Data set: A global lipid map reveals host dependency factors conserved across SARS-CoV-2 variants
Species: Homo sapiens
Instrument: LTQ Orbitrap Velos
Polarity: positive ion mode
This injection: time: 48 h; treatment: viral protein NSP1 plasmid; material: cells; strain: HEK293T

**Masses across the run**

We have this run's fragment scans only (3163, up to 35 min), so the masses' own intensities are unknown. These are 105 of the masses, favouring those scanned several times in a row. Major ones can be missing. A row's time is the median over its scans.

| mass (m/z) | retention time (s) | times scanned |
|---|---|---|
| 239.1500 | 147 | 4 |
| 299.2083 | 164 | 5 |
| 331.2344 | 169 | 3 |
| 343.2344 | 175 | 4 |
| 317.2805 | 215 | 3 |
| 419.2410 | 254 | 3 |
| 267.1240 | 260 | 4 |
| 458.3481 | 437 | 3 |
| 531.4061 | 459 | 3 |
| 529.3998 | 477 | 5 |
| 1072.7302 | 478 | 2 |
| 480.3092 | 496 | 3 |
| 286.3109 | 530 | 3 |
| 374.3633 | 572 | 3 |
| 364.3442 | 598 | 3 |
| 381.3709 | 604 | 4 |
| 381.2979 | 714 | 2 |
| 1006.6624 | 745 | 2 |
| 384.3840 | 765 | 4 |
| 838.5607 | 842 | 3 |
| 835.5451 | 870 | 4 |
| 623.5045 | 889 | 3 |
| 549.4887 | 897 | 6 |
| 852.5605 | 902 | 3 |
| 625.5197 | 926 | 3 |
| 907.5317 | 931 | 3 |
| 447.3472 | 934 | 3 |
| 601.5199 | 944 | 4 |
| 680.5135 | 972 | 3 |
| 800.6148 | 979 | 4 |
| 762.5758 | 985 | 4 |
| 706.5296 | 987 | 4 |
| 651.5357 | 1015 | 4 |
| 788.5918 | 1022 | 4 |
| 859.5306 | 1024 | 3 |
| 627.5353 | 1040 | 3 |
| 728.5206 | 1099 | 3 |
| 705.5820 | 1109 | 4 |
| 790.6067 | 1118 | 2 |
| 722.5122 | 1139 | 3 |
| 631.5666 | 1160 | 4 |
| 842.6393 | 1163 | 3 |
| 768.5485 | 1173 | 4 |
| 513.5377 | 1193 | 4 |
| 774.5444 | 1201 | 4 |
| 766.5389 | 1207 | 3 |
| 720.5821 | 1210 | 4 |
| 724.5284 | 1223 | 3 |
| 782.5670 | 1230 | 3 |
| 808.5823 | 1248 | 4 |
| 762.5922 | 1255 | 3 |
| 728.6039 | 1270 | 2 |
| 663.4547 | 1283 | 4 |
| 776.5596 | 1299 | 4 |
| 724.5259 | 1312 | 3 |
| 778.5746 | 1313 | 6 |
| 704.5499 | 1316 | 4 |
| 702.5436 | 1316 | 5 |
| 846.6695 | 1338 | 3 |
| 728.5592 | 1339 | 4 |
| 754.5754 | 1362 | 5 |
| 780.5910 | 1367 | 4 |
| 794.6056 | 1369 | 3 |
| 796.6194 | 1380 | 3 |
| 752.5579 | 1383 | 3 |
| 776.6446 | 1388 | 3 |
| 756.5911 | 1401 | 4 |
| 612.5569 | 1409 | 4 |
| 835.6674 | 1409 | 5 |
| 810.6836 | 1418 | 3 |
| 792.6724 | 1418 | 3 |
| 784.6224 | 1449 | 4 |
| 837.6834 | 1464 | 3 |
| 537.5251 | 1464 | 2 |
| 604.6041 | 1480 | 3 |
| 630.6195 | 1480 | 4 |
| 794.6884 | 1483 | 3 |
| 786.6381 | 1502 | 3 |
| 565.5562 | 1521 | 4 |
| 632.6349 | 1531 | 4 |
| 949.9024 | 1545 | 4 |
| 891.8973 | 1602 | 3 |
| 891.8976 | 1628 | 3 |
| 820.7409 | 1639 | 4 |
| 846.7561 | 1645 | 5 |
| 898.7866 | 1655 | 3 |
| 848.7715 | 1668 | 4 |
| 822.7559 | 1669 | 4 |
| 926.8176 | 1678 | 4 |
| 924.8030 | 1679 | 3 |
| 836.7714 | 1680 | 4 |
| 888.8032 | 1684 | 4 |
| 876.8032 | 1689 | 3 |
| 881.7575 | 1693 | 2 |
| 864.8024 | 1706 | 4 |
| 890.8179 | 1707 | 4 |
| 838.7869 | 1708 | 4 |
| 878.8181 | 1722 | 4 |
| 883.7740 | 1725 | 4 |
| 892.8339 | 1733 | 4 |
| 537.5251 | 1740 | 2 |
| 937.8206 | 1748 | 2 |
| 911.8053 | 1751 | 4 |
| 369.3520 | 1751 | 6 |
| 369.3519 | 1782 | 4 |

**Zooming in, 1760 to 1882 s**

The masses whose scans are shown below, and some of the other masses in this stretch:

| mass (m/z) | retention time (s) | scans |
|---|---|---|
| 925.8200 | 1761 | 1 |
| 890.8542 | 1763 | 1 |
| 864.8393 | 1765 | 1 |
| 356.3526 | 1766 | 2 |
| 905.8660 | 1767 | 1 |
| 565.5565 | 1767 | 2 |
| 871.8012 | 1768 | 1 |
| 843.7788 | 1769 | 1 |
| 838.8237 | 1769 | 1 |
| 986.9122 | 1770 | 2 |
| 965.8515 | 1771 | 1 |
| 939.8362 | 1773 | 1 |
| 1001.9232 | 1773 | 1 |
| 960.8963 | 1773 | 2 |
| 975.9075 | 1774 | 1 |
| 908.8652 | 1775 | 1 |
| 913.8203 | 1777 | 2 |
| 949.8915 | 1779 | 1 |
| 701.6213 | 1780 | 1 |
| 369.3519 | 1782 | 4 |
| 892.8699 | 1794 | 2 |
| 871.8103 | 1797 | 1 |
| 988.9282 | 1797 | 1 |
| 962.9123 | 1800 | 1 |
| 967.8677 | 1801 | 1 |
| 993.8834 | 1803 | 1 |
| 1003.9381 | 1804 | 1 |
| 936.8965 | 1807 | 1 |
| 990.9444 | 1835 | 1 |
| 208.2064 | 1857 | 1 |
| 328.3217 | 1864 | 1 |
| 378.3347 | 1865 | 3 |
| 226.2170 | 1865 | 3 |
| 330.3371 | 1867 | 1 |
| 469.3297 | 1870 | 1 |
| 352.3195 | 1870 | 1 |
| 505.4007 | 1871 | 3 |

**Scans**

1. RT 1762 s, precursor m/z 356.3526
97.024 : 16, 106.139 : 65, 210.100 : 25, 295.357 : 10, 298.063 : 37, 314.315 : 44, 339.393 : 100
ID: Composition C22H46NO2+; not identified further. Some main peaks are unassigned, so the spectrum may be mixed.

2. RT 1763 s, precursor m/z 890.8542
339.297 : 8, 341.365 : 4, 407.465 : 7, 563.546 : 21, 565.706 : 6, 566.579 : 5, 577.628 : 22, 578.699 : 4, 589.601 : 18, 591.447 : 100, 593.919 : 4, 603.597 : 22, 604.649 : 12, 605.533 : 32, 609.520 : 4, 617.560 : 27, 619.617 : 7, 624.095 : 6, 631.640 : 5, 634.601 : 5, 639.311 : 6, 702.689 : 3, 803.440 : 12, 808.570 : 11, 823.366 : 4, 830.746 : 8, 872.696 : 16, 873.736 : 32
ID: Ion formula probably C57H112NO5+.

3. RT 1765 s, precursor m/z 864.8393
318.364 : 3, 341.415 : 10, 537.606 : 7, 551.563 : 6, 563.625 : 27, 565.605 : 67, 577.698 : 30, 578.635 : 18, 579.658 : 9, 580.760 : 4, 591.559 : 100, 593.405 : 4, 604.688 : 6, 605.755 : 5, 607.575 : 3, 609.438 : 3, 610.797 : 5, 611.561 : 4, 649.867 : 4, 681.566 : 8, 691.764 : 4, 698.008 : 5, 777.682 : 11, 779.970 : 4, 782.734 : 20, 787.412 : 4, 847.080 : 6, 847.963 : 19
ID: Ion formula probably C55H110NO5+.

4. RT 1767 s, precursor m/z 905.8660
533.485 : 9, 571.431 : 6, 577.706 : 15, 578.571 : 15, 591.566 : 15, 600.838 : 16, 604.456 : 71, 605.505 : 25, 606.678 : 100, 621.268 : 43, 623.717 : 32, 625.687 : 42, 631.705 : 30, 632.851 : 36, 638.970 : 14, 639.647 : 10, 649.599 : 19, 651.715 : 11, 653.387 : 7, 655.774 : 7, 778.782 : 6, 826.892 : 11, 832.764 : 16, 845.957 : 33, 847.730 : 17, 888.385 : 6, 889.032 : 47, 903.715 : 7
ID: Ion formula probably C57H113N2O5+. This ion alone may not settle the call.

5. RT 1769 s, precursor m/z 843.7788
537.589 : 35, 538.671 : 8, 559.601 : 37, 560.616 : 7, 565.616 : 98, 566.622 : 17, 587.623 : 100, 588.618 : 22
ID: Ion formula probably C53H104NaO5+. This ion alone may not settle the call.

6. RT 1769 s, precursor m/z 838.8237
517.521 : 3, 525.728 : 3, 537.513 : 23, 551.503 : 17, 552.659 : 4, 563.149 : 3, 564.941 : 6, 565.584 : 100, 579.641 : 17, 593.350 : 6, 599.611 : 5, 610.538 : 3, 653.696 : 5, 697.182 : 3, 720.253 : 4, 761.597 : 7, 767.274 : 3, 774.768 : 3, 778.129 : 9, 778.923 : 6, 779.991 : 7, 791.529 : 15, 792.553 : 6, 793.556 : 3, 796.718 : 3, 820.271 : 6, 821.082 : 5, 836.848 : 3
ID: Ion formula probably C53H108NO5+. This scan alone may not settle the call.

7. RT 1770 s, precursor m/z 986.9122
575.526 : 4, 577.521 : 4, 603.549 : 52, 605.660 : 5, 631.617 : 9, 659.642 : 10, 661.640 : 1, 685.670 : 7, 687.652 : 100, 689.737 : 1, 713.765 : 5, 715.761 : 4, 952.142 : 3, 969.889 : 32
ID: Ion formula probably C63H120NO6+.
Fragment ions:
- 969.889 C63H117O6+ (NH3 lost)
- 687.652 C42H87O6+
- 685.670 C43H89O5+
- 605.660 C42H85O+

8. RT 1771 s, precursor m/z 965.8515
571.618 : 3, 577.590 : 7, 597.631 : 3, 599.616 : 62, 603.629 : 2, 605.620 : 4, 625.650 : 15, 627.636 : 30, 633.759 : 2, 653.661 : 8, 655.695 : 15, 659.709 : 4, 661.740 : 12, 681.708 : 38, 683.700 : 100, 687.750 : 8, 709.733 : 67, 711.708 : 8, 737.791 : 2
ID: Ion formula probably C61H114NaO6+. This scan alone may not settle the call.

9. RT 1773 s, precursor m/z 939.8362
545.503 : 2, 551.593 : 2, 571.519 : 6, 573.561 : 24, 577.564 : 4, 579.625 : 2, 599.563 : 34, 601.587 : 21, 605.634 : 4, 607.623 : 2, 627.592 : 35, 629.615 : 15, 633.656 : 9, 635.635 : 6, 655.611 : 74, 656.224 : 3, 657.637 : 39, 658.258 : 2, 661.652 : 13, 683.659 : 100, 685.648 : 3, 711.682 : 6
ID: Ion formula probably C59H112NaO6+. This scan alone may not settle the call.

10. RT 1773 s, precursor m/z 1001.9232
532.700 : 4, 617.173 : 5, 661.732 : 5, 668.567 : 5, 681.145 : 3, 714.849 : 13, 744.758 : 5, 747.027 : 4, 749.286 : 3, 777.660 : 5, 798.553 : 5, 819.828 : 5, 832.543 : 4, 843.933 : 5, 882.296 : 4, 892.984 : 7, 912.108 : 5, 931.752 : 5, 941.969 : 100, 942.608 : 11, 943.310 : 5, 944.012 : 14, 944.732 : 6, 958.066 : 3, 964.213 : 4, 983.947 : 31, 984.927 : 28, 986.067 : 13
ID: Ion formula probably C63H121N2O6+. This ion alone may not settle the call.

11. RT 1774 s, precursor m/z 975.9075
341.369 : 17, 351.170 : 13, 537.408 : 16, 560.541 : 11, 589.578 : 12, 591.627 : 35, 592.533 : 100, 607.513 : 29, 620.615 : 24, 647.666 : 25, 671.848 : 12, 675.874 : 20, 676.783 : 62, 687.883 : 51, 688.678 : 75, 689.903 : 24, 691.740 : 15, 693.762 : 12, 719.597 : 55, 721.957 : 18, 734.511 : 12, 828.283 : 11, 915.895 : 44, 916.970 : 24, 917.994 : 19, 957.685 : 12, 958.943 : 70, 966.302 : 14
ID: Ion formula probably C61H119N2O6+. This ion alone may not settle the call.

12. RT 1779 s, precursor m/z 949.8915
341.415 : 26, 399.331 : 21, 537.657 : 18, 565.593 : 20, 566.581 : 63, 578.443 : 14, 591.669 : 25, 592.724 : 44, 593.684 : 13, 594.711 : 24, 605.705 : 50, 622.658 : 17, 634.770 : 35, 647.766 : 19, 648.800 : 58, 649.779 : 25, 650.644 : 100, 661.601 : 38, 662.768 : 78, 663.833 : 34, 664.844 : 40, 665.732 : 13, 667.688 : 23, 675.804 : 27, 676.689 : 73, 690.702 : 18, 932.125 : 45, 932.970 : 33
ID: Ion formula probably C59H117N2O6+. This ion alone may not settle the call.

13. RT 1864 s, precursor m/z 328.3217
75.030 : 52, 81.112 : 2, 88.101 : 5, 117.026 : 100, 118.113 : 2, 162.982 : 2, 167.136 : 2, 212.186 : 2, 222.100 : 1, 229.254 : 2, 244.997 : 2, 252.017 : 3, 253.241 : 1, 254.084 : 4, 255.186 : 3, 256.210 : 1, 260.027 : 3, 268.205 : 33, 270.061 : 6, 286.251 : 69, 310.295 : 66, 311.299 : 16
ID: Ion formula probably C20H42NO2+. Some main peaks are unassigned, so the spectrum may be mixed.

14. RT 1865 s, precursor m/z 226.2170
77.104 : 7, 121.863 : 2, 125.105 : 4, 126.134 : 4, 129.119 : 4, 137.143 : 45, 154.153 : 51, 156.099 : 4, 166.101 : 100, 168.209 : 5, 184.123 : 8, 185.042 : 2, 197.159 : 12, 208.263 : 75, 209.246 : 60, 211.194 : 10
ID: Ion formula probably C14H28NO+. This scan alone may not settle the call. Some main peaks are unassigned, so the spectrum may be mixed.

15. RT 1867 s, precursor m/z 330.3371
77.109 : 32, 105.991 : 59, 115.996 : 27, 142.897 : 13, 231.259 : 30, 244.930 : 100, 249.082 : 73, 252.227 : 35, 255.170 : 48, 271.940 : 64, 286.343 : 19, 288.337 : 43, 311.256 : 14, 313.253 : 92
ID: Ion formula probably C20H44NO2+. Some main peaks are unassigned, so the spectrum may be mixed.

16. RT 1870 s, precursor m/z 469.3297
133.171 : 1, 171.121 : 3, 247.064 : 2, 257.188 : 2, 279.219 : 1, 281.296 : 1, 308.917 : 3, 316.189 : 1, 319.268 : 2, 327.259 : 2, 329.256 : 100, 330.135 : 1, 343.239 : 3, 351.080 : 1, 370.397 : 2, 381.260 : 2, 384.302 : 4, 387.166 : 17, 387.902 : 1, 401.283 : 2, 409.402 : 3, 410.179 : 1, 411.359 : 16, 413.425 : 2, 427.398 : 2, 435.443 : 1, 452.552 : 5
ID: Ion formula probably C28H46NaO4+. This scan alone may not settle the call. Some main peaks are unassigned, so the spectrum may be mixed.

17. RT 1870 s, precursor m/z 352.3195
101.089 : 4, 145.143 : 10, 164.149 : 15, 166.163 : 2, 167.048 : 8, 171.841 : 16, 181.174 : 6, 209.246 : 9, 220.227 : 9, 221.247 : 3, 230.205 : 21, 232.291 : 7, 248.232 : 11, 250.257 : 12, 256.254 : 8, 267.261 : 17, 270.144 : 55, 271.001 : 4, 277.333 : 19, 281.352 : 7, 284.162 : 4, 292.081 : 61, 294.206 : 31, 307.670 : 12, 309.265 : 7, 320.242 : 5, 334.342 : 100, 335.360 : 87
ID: Ion formula probably C20H43NNaO2+. This ion alone may not settle the call. Some main peaks are unassigned, so the spectrum may be mixed.

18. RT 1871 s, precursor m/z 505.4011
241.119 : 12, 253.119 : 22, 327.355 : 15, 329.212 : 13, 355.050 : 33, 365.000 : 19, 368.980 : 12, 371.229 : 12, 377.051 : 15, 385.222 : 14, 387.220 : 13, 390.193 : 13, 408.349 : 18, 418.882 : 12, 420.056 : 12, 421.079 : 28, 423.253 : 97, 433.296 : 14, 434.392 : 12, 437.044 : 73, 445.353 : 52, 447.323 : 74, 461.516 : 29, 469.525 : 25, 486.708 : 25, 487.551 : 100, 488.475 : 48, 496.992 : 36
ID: Ion formula probably C30H53N2O4+. This scan alone may not settle the call. Some main peaks are unassigned, so the spectrum may be mixed.

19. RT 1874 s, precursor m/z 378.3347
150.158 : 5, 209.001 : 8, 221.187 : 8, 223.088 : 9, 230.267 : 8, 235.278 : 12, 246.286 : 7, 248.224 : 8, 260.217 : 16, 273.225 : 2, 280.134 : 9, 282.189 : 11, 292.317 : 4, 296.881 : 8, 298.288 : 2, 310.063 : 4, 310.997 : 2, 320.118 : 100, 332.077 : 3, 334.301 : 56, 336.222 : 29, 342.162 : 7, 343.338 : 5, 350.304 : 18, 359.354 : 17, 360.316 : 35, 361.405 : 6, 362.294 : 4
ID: Ion formula probably C22H45NNaO2+. This ion alone may not settle the call. Some main peaks are unassigned, so the spectrum may be mixed.

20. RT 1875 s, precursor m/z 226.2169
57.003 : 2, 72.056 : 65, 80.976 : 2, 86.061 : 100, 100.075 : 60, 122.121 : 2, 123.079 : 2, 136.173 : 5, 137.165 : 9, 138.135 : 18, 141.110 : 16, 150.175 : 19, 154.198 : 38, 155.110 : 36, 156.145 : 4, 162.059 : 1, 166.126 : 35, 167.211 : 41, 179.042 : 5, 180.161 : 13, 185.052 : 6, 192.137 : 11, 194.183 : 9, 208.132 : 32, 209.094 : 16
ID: Ion formula probably C14H28NO+. Some main peaks are unassigned, so the spectrum may be mixed.

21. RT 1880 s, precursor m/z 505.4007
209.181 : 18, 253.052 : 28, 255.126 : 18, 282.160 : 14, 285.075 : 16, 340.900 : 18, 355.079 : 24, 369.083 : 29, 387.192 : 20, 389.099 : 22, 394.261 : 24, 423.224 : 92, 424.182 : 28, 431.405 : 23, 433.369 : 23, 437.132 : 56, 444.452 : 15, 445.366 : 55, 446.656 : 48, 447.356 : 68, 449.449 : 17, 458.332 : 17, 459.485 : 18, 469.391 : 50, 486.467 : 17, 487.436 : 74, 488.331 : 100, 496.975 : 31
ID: Ion formula probably C30H53N2O4+. This scan alone may not settle the call. Some main peaks are unassigned, so the spectrum may be mixed.

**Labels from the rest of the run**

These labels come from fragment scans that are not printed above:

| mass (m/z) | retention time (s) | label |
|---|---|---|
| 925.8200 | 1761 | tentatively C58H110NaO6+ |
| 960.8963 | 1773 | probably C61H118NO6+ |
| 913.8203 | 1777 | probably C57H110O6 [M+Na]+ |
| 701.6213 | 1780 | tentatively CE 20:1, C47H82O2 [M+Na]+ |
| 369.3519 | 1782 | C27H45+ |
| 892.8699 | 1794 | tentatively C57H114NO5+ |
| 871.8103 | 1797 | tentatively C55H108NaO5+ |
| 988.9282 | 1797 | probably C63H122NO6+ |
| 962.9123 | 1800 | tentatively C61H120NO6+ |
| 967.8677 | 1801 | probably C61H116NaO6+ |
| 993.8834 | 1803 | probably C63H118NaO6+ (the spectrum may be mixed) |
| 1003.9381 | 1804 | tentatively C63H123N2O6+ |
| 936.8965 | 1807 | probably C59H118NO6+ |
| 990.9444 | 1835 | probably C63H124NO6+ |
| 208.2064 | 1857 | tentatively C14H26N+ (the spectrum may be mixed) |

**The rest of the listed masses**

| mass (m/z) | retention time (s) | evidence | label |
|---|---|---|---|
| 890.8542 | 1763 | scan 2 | tentatively C57H112NO5+ |
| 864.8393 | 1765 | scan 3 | tentatively C55H110NO5+ |
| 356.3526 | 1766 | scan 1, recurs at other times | probably C22H46NO2+ (the spectrum may be mixed) (perhaps background, or a peak's tail) |
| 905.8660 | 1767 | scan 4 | tentatively C57H113N2O5+ |
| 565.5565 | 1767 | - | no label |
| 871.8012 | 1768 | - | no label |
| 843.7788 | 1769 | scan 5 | tentatively C53H104NaO5+ |
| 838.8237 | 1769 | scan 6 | tentatively C53H108NO5+ |
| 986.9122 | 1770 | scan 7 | tentatively C63H120NO6+ |
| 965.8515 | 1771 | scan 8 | tentatively C61H114NaO6+ |
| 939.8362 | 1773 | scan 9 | tentatively C59H112NaO6+ |
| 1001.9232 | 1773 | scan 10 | tentatively C63H121N2O6+ |
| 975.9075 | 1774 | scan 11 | tentatively C61H119N2O6+ |
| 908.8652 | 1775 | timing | probably [M+NH4]+ of the molecule that gives 913.8203 (C57H110O6) |
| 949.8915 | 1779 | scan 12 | tentatively C59H117N2O6+ |
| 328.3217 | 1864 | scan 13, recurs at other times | tentatively C20H42NO2+ (the spectrum may be mixed) (perhaps background, or a peak's tail) |
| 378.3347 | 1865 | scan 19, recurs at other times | tentatively C22H45NNaO2+ (the spectrum may be mixed) (perhaps background, or a peak's tail) |
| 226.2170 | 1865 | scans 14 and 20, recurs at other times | tentatively C14H28NO+ (the spectrum may be mixed) (perhaps background, or a peak's tail) |
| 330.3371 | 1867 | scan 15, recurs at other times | tentatively C20H44NO2+ (the spectrum may be mixed) (perhaps background, or a peak's tail) |
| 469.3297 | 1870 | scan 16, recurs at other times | tentatively C28H46NaO4+ (the spectrum may be mixed) (perhaps background, or a peak's tail) |
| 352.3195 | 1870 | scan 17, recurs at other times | tentatively C20H43NNaO2+ (the spectrum may be mixed) (perhaps background, or a peak's tail) |
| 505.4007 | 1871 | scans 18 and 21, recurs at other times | tentatively C30H53N2O4+ (the spectrum may be mixed) (perhaps background, or a peak's tail) |

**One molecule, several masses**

- At 1777 s, 2 masses probably come from one molecule, C57H110O6: 913.8203 [M+Na]+ and 908.8652 [M+NH4]+.